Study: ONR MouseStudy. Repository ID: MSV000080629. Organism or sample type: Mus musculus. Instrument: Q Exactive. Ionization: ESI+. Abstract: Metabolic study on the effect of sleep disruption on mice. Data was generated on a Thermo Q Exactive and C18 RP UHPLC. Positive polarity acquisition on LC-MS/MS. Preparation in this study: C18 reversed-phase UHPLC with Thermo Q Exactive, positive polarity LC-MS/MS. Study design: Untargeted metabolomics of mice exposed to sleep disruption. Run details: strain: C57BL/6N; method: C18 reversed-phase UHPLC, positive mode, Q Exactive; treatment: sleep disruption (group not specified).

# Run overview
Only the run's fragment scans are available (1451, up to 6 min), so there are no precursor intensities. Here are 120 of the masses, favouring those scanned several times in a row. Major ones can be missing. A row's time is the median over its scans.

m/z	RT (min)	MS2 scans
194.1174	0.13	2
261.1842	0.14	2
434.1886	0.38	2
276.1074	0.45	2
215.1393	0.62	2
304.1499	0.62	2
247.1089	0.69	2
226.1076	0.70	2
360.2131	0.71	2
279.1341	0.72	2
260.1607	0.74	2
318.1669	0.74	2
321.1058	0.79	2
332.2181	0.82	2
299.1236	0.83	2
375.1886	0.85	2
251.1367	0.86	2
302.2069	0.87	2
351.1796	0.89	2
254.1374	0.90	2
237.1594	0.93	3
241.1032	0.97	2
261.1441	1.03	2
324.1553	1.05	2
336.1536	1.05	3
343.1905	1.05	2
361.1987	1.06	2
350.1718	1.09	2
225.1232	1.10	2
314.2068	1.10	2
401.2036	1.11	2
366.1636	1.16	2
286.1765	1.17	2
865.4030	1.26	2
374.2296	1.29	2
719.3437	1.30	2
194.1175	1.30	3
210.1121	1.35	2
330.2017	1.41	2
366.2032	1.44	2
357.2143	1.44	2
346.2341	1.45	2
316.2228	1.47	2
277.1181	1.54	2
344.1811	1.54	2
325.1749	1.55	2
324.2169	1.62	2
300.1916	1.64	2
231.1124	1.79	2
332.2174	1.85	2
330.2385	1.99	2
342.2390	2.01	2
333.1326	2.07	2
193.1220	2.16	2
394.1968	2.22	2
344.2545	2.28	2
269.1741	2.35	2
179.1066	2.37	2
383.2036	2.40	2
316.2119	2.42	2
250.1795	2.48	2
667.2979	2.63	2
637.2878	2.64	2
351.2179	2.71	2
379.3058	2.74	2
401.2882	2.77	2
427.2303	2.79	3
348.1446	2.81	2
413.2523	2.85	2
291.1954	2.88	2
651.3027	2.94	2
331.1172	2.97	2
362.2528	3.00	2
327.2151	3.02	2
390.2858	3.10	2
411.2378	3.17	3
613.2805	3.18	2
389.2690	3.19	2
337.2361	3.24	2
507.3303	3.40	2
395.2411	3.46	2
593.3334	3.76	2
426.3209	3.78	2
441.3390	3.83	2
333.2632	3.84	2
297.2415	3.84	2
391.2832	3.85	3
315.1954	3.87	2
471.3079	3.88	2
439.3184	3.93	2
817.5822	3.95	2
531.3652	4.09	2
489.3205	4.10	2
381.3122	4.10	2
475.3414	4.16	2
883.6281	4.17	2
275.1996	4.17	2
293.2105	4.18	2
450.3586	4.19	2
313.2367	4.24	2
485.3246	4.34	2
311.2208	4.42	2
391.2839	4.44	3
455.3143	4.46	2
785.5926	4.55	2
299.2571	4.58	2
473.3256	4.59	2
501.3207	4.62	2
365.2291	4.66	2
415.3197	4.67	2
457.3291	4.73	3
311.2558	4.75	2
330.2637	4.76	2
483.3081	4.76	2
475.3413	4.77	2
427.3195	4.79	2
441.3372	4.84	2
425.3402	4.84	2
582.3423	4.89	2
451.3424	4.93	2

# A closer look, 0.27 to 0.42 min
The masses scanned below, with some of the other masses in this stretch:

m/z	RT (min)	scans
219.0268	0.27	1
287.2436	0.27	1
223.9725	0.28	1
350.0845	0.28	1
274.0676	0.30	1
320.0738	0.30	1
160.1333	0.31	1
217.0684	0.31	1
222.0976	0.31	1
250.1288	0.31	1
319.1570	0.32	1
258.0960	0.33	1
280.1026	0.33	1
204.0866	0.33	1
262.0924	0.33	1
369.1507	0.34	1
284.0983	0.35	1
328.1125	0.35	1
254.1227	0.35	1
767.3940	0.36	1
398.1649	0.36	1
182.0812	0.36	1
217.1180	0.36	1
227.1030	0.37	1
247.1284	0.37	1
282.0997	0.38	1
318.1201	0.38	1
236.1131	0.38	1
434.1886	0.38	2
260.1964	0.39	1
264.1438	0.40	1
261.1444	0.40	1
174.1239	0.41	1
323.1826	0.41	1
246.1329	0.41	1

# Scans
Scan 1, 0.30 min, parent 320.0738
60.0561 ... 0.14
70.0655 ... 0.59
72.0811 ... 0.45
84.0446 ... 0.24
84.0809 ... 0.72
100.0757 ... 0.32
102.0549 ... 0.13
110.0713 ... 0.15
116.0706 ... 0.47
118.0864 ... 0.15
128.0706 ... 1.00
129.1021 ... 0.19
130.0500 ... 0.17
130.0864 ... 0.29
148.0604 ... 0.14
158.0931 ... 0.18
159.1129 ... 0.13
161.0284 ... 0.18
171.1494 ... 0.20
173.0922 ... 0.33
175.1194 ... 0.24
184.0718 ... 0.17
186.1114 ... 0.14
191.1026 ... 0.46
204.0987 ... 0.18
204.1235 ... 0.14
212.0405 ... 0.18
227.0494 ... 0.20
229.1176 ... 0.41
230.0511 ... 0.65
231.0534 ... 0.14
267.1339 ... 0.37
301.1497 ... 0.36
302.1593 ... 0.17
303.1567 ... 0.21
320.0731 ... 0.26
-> By mass alone: 130.0500 C5H8NO3+, 118.0864 C5H12NO2+, 116.0706 C5H10NO2+, 102.0549 C4H8NO2+, 84.0809 C5H10N+, 84.0446 C4H6NO+, 72.0811 C4H10N+, 70.0655 C4H8N+. No confident formula. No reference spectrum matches.

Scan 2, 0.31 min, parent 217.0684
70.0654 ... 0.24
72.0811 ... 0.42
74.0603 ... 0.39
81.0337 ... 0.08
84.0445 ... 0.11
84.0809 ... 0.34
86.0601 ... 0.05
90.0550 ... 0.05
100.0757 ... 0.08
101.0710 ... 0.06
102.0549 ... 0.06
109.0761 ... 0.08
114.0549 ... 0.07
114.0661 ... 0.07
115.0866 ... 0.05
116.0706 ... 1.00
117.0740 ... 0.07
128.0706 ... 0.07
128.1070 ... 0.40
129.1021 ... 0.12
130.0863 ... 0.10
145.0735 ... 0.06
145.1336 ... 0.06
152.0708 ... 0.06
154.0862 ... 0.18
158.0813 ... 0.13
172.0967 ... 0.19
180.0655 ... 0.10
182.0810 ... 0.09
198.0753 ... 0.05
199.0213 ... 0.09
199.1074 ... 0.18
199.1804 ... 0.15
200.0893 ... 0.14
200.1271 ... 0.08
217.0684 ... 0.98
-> By mass alone: 114.0549 C5H8NO2+, 109.0761 C6H9N2+, 101.0710 C4H9N2O+, 84.0445 C4H6NO+, 74.0603 C3H8NO+, 70.0654 C4H8N+. No confident formula. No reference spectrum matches.

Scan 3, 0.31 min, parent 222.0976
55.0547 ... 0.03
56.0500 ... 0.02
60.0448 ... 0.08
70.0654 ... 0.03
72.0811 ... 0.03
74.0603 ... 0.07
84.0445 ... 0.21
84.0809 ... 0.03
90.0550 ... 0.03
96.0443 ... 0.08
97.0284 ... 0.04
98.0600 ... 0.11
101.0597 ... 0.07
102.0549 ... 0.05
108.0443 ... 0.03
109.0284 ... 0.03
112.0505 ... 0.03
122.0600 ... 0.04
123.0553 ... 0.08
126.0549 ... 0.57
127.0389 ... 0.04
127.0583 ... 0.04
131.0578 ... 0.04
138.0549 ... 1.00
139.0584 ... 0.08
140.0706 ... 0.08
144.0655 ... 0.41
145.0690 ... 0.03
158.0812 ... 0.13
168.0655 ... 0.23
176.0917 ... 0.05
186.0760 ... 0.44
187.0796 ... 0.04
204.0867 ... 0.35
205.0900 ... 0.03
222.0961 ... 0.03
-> Likely N-acetylglucosamine, CC(=O)NC1C(O)OC(CO)C(O)C1O or a close isomer (C8H15NO6, [M+H]+). Class: Organooxygen compounds.
Peaks:
  m/z 222.0961 C8H16NO6+ precursor
  m/z 204.0867 C8H14NO5+
  m/z 186.0760 C8H12NO4+
  m/z 176.0917 C7H14NO4+
  m/z 168.0655 C8H10NO3+
  m/z 158.0812 C7H12NO3+
  m/z 144.0655 C6H10NO3+
  m/z 140.0706 C7H10NO2+
  m/z 138.0549 C7H8NO2+
  m/z 126.0549 C6H8NO2+
  m/z 102.0549 C4H8NO2+
  m/z 101.0597 C5H9O2+
  m/z 98.0600 C5H8NO+
  m/z 97.0284 C5H5O2+
  m/z 96.0443 C5H6NO+
  m/z 84.0445 C4H6NO+
  m/z 74.0603 C3H8NO+
  m/z 60.0448 C2H6NO+

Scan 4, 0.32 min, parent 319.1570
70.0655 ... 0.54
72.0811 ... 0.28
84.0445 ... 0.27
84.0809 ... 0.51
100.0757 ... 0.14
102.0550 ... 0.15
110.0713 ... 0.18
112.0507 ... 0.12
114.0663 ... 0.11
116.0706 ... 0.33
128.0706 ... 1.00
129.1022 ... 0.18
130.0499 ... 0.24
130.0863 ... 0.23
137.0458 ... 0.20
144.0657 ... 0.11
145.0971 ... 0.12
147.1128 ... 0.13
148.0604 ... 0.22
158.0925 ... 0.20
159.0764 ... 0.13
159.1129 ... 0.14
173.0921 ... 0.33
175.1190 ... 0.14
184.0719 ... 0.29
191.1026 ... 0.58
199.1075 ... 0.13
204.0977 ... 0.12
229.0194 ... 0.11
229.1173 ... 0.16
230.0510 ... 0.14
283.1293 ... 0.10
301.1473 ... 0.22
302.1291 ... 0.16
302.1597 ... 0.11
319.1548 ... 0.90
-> Mass differences fit H2O to 301.1473. By mass alone: 147.1128 C6H15N2O2+, 145.0971 C6H13N2O2+, 116.0706 C5H10NO2+, 102.0550 C4H8NO2+, 84.0809 C5H10N+, 84.0445 C4H6NO+, 72.0811 C4H10N+, 70.0655 C4H8N+. No confident formula. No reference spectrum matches.

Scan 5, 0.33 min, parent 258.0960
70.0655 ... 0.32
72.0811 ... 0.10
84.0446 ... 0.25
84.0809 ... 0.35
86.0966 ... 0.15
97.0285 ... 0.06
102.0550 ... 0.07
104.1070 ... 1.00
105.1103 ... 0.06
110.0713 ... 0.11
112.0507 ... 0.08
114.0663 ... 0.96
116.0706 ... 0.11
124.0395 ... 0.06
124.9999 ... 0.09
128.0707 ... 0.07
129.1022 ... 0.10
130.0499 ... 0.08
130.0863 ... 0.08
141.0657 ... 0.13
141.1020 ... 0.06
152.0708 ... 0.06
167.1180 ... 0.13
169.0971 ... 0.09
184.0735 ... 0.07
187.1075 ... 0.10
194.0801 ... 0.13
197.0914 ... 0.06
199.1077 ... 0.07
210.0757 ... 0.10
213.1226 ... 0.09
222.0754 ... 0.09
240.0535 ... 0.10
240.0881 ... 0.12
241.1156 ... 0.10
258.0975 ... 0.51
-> Ion formula probably C11H16NO6+. Another ion of the same compound would help confirm this.

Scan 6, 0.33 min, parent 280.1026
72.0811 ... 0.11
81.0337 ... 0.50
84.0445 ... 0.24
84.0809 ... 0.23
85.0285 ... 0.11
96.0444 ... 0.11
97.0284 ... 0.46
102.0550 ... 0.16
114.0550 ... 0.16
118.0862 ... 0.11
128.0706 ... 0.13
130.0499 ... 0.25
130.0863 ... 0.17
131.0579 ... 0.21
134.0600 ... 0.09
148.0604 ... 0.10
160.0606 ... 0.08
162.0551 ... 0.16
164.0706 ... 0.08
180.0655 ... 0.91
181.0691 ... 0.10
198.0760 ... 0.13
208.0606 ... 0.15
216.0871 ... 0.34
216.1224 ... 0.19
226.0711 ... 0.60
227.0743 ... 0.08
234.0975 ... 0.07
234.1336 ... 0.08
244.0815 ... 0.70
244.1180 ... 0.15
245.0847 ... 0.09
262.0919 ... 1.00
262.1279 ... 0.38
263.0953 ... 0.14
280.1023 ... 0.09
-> C10H18NO8+; most likely C10H17NO8 as [M+H]+. No structure assigned. This scan alone may not settle the call.
Peaks:
  m/z 280.1023 C10H18NO8+ precursor
  m/z 262.0919 C10H16NO7+
  m/z 244.0815 C10H14NO6+
  m/z 234.0975 C9H16NO6+
  m/z 226.0711 C10H12NO5+
  m/z 216.0871 C9H14NO5+
  m/z 208.0606 C10H10NO4+
  m/z 198.0760 C9H12NO4+
  m/z 180.0655 C9H10NO3+
  m/z 164.0706 C9H10NO2+
  m/z 162.0551 C9H8NO2+
  m/z 160.0606 C6H10NO4+
  m/z 148.0604 C5H10NO4+
  m/z 134.0600 C8H8NO+
  m/z 130.0863 C6H12NO2+
  m/z 130.0499 C5H8NO3+
  m/z 128.0706 C6H10NO2+
  m/z 118.0862 C5H12NO2+
  m/z 114.0550 C5H8NO2+
  m/z 102.0550 C4H8NO2+
  m/z 97.0284 C5H5O2+
  m/z 96.0444 C5H6NO+
  m/z 85.0285 C4H5O2+
  m/z 84.0809 C5H10N+
  m/z 84.0445 C4H6NO+
  m/z 81.0337 C5H5O+
  m/z 72.0811 C4H10N+
Possible structures for C10H17NO8 [M+H]+ (probability):
  O=C(O)CCC(NCC1(O)OCC(O)C1O)C(=O)O (in silico) 6%
  O=C(O)CCC(NCC(=O)C(O)C(O)CO)C(=O)O (in silico) 3%
  NC(CCC(=O)O)C(=O)OCC1OC(O)C(O)C1O 3%
  none of these 88%

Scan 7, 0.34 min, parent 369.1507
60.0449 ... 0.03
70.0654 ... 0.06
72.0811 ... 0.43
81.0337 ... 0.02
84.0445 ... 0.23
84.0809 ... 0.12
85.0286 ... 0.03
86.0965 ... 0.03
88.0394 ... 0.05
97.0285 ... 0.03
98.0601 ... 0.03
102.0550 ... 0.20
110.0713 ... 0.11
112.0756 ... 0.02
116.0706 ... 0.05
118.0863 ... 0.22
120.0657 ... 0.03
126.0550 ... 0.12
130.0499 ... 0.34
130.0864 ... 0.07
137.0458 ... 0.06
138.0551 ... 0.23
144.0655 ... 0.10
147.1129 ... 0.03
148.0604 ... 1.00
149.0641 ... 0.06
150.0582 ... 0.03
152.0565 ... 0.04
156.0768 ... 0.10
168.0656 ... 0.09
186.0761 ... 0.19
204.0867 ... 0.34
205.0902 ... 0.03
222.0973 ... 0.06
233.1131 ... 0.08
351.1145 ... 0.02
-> Ion formula probably C13H25N2O10+. Another ion of the same compound would help confirm this.
Peaks:
  m/z 233.1131 C9H17N2O5+
  m/z 222.0973 C8H16NO6+
  m/z 204.0867 C8H14NO5+
  m/z 186.0761 C8H12NO4+
  m/z 168.0656 C8H10NO3+
  m/z 148.0604 C5H10NO4+
  m/z 144.0655 C6H10NO3+
  m/z 138.0551 C7H8NO2+
  m/z 130.0864 C6H12NO2+
  m/z 130.0499 C5H8NO3+
  m/z 126.0550 C6H8NO2+
  m/z 118.0863 C5H12NO2+
  m/z 116.0706 C5H10NO2+
  m/z 102.0550 C4H8NO2+
  m/z 88.0394 C3H6NO2+
  m/z 84.0809 C5H10N+
  m/z 84.0445 C4H6NO+
  m/z 72.0811 C4H10N+
  m/z 70.0654 C4H8N+

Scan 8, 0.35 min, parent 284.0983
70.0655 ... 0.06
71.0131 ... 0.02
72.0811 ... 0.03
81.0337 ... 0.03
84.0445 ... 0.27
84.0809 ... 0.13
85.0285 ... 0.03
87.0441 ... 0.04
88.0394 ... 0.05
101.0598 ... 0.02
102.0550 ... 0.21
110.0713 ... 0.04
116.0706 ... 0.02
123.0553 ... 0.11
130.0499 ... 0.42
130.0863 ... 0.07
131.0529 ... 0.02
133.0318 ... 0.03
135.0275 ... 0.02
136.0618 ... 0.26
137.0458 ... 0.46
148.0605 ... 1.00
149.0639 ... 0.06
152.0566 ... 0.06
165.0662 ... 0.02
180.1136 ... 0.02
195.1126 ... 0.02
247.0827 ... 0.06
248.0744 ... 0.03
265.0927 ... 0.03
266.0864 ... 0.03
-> [M+H]+ of C10H13N5O5; best candidate, uncertain: Guanosine, Nc1nc2c(ncn2C2OC(CO)C(O)C2O)c(=O)[nH]1. This scan alone may not settle the call.
Peaks:
  m/z 152.0566 C5H6N5O+
  m/z 148.0605 C5H10NO4+
  m/z 137.0458 C5H5N4O+
  m/z 136.0618 C5H6N5+
  m/z 130.0863 C6H12NO2+
  m/z 130.0499 C5H8NO3+
  m/z 123.0553 C6H7N2O+
  m/z 102.0550 C4H8NO2+
  m/z 88.0394 C3H6NO2+
  m/z 84.0809 C5H10N+
  m/z 84.0445 C4H6NO+
  m/z 70.0655 C4H8N+
Possible structures for C10H13N5O5 [M+H]+ (probability):
  Guanosine, Nc1nc2c(ncn2C2OC(CO)C(O)C2O)c(=O)[nH]1 56%
  none of these 44%

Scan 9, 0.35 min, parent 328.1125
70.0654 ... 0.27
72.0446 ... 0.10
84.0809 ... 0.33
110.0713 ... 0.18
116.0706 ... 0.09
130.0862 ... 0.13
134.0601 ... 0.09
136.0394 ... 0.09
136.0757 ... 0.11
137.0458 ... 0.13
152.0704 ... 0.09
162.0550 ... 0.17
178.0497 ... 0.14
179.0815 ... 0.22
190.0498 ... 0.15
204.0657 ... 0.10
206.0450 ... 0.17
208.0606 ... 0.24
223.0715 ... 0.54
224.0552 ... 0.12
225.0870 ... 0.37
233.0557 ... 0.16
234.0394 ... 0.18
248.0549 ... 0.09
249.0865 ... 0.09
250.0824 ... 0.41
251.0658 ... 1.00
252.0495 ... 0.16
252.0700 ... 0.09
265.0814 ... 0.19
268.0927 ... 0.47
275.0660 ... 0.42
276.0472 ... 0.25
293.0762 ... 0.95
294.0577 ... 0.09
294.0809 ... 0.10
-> Likely metal adduct ion.

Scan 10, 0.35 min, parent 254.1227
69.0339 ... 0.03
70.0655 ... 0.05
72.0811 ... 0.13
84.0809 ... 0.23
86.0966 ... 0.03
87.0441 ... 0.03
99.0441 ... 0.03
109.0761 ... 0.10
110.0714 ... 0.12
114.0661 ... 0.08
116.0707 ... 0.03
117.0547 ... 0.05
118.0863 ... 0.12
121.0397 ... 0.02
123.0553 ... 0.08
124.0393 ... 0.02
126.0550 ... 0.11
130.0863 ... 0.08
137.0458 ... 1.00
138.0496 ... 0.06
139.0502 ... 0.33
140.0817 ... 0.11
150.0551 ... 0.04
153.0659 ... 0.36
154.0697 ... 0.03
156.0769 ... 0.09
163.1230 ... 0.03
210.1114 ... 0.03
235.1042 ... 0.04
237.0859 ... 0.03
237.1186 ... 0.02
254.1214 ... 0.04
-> By mass alone: 118.0863 C5H12NO2+, 84.0809 C5H10N+, 72.0811 C4H10N+, 70.0655 C4H8N+. No confident formula. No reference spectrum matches.

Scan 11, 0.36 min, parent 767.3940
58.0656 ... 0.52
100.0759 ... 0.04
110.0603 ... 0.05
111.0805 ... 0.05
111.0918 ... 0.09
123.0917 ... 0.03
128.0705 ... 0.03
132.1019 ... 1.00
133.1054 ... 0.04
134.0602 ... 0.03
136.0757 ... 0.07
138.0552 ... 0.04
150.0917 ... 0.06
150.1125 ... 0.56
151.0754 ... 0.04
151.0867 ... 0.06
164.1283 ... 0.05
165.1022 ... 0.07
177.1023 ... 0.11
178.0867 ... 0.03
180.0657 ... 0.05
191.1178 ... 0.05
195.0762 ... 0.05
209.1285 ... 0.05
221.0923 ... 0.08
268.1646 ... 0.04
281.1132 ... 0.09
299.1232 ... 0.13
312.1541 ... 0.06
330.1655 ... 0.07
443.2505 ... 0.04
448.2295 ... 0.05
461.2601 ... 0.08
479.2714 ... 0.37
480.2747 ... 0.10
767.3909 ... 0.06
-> By mass alone: 150.1125 C6H16NO3+, 150.0917 C9H12NO+, 111.0918 C6H11N2+, 58.0656 C3H8N+. No confident formula. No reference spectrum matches.

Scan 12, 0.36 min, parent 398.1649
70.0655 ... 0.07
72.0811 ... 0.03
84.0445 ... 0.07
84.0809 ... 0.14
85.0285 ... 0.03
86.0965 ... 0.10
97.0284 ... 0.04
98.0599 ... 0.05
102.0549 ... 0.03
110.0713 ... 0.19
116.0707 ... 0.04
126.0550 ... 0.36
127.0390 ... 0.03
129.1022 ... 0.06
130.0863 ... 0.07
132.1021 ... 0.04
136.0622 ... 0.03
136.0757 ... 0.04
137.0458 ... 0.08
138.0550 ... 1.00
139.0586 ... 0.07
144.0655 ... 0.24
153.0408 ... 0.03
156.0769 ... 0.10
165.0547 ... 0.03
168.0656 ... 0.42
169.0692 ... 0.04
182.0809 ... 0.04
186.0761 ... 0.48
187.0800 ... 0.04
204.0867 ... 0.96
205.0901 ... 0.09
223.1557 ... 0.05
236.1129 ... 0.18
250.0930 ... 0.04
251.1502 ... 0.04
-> [M+H]+ of C15H27NO11; a weak lead is COC1C(O)C(CO)OC(OC2C(O)C(CO)OC(O)C2NC(C)=O)C1O or something close to it.
Peaks:
  m/z 236.1129 C9H18NO6+
  m/z 204.0867 C8H14NO5+
  m/z 186.0761 C8H12NO4+
  m/z 168.0656 C8H10NO3+
  m/z 144.0655 C6H10NO3+
  m/z 138.0550 C7H8NO2+
  m/z 136.0757 C8H10NO+
  m/z 130.0863 C6H12NO2+
  m/z 126.0550 C6H8NO2+
  m/z 98.0599 C5H8NO+
  m/z 97.0284 C5H5O2+
  m/z 86.0965 C5H12N+
  m/z 84.0809 C5H10N+
  m/z 84.0445 C4H6NO+
  m/z 70.0655 C4H8N+

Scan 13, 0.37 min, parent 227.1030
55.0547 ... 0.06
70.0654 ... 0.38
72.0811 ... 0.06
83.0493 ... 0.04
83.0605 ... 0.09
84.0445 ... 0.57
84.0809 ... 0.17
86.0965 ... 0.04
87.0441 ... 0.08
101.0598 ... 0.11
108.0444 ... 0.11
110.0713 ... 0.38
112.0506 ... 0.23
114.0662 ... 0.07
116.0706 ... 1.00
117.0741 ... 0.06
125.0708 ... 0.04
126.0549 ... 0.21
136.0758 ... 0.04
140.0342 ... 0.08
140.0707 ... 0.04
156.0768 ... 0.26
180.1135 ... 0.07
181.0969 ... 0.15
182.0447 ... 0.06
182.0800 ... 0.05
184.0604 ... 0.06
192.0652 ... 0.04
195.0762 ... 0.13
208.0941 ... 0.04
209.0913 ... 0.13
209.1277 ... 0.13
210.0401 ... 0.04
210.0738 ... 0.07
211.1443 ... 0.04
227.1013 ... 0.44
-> C10H15N2O4+; most likely C10H14N2O4 as [M+H]+. No structure assigned. Class: Carboxylic acids and derivatives.
Peaks:
  m/z 227.1013 C10H15N2O4+ precursor
  m/z 209.0913 C10H13N2O3+
  m/z 195.0762 C9H11N2O3+
  m/z 184.0604 C8H10NO4+
  m/z 182.0800 C9H12NO3+
  m/z 182.0447 C8H8NO4+
  m/z 181.0969 C9H13N2O2+
  m/z 140.0707 C7H10NO2+
  m/z 140.0342 C6H6NO3+
  m/z 126.0549 C6H8NO2+
  m/z 116.0706 C5H10NO2+
  m/z 108.0444 C6H6NO+
  m/z 101.0598 C5H9O2+
  m/z 87.0441 C4H7O2+
  m/z 84.0809 C5H10N+
  m/z 84.0445 C4H6NO+
  m/z 83.0605 C4H7N2+
  m/z 72.0811 C4H10N+
  m/z 70.0654 C4H8N+
  m/z 55.0547 C4H7+

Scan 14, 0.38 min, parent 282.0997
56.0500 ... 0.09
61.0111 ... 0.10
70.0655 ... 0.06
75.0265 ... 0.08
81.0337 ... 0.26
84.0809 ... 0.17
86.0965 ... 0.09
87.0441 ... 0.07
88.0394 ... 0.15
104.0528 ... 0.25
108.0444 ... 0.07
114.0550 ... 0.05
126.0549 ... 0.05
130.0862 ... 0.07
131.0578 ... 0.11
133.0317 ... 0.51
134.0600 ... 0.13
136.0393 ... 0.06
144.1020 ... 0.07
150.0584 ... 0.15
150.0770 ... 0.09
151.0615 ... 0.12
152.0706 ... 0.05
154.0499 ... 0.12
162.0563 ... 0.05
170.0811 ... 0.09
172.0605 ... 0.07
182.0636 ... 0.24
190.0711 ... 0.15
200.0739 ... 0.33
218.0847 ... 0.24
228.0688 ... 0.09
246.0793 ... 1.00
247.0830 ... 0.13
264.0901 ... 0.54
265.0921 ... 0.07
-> C10H20NO6S+; most likely C10H19NO6S as [M+H]+. No structure assigned.
Peaks:
  m/z 264.0901 C10H18NO5S+
  m/z 246.0793 C10H16NO4S+
  m/z 228.0688 C10H14NO3S+
  m/z 218.0847 C9H16NO3S+
  m/z 200.0739 C9H14NO2S+
  m/z 190.0711 C7H12NO5+
  m/z 182.0636 C9H12NOS+
  m/z 172.0605 C7H10NO4+
  m/z 170.0811 C8H12NO3+
  m/z 154.0499 C7H8NO3+
  m/z 152.0706 C8H10NO2+
  m/z 150.0770 C5H12NO4+
  m/z 150.0584 C5H12NO2S+
  m/z 144.1020 C7H14NO2+
  m/z 136.0393 C7H6NO2+
  m/z 134.0600 C8H8NO+
  m/z 133.0317 C5H9O2S+
  m/z 130.0862 C6H12NO2+
  m/z 126.0549 C6H8NO2+
  m/z 114.0550 C5H8NO2+
  m/z 108.0444 C6H6NO+
  m/z 104.0528 C4H10NS+
  m/z 88.0394 C3H6NO2+
  m/z 87.0441 C4H7O2+
  m/z 86.0965 C5H12N+
  m/z 84.0809 C5H10N+
  m/z 81.0337 C5H5O+
  m/z 75.0265 C3H7S+
  m/z 70.0655 C4H8N+
  m/z 61.0111 C2H5S+
  m/z 56.0500 C3H6N+
Possible structures for C10H19NO6S [M+H]+ (probability):
  CSCCC(NCC(=O)C(O)C(O)CO)C(=O)O 12%
  none of these 88%

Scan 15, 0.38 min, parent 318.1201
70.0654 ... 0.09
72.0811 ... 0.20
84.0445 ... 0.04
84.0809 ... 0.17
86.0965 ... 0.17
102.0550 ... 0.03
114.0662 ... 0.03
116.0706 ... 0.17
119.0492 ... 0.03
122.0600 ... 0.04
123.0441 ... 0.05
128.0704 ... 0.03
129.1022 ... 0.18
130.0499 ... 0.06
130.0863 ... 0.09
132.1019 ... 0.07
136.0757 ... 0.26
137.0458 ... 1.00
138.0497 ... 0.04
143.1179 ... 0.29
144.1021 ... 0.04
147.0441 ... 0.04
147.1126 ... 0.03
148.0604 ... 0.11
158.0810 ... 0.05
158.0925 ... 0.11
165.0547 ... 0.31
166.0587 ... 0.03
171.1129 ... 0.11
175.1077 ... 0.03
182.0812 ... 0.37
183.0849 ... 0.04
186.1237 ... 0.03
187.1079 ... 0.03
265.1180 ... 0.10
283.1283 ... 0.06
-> By mass alone: 130.0499 C5H8NO3+, 116.0706 C5H10NO2+, 86.0965 C5H12N+, 84.0809 C5H10N+, 72.0811 C4H10N+, 70.0654 C4H8N+. No confident formula. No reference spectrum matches.

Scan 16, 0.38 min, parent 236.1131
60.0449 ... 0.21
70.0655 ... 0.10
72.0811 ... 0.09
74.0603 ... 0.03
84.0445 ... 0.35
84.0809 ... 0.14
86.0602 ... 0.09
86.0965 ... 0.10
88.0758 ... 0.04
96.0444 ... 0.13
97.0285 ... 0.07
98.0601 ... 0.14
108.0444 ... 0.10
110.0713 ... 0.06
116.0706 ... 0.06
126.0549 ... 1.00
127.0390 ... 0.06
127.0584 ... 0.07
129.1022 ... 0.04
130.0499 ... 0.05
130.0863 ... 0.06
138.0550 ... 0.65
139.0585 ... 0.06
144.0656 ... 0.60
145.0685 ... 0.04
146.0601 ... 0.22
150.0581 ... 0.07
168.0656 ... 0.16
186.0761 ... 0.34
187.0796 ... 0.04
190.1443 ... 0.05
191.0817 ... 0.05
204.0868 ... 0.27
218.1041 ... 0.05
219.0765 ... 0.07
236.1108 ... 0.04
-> Likely Methyl 2-acetamido-2-deoxy-glucopyranoside, COC1OC(CO)C(O)C(O)C1NC(C)=O or a close isomer (C9H17NO6, [M+H]+). Class: Organooxygen compounds.
Peaks:
  m/z 236.1108 C9H18NO6+ precursor
  m/z 204.0868 C8H14NO5+
  m/z 186.0761 C8H12NO4+
  m/z 168.0656 C8H10NO3+
  m/z 146.0601 C9H8NO+
  m/z 144.0656 C6H10NO3+
  m/z 138.0550 C7H8NO2+
  m/z 130.0863 C6H12NO2+
  m/z 130.0499 C5H8NO3+
  m/z 127.0390 C6H7O3+
  m/z 126.0549 C6H8NO2+
  m/z 116.0706 C5H10NO2+
  m/z 108.0444 C6H6NO+
  m/z 98.0601 C5H8NO+
  m/z 97.0285 C5H5O2+
  m/z 96.0444 C5H6NO+
  m/z 86.0965 C5H12N+
  m/z 86.0602 C4H8NO+
  m/z 84.0809 C5H10N+
  m/z 84.0445 C4H6NO+
  m/z 72.0811 C4H10N+
  m/z 70.0655 C4H8N+
  m/z 60.0449 C2H6NO+
Possible structures for C9H17NO6 [M+H]+ (probability):
  Methyl 2-acetamido-2-deoxy-glucopyranoside, COC1OC(CO)C(O)C(O)C1NC(C)=O 29%
  COC1OC(CO)C(O)C(NC(C)=O)C1O 4%
  COC1OC(C(O)CO)C(O)C1NC(C)=O 3%
  none of these 64%

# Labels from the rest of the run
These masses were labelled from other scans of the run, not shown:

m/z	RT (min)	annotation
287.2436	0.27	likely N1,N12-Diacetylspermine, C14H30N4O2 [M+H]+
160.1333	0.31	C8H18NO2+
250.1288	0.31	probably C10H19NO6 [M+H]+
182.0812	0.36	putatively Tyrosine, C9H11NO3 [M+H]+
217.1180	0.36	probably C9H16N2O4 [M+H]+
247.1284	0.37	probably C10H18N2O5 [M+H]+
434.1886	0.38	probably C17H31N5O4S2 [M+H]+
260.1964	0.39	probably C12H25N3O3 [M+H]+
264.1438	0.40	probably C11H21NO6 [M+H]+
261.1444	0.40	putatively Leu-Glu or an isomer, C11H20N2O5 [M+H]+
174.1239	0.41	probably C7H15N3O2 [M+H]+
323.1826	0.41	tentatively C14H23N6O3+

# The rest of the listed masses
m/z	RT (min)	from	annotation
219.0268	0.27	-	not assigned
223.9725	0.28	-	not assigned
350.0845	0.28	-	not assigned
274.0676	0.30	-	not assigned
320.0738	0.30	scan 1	not assigned
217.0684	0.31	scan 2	not assigned
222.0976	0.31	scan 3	likely N-acetylglucosamine or an isomer, C8H15NO6 [M+H]+
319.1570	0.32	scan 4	not assigned
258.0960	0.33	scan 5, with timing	tentatively C11H16NO6+, though it may just be [M+Na]+ of the molecule that gives 236.1131 (likely Methyl 2-acetamido-2-deoxy-glucopyranoside or an isomer)
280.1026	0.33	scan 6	probably C10H17NO8 [M+H]+
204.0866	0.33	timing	probably [M+H-H2O]+ of the molecule that gives 222.0976 (likely N-acetylglucosamine or an isomer)
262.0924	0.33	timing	probably [M+H-H2O]+ of the molecule that gives 280.1026 (C10H17NO8)
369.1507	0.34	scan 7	tentatively C13H25N2O10+
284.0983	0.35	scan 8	tentatively Guanosine, C10H13N5O5 [M+H]+
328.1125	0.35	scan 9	probably a metal adduct ion
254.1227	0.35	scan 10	not assigned
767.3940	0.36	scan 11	not assigned
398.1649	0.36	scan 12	tentatively COC1C(O)C(CO)OC(OC2C(O)C(CO)OC(O)C2NC(C)=O)C1O or an isomer, C15H27NO11 [M+H]+
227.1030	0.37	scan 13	probably C10H14N2O4 [M+H]+
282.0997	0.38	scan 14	probably C10H19NO6S [M+H]+
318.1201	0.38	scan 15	not assigned
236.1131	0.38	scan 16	likely Methyl 2-acetamido-2-deoxy-glucopyranoside or an isomer, C9H17NO6 [M+H]+
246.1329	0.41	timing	probably [M+H-H2O]+ of the molecule that gives 264.1438 (C11H21NO6)

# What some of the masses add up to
- At 0.31 min, 2 masses probably come from one molecule, likely N-acetylglucosamine or an isomer (C8H15NO6): 222.0976 [M+H]+ and 204.0866 [M+H-H2O]+.
- At 0.33 min, 2 masses probably come from one molecule, C10H17NO8: 280.1026 [M+H]+ and 262.0924 [M+H-H2O]+.
- At 0.40 min, 2 masses probably come from one molecule, C11H21NO6: 264.1438 [M+H]+ and 246.1329 [M+H-H2O]+.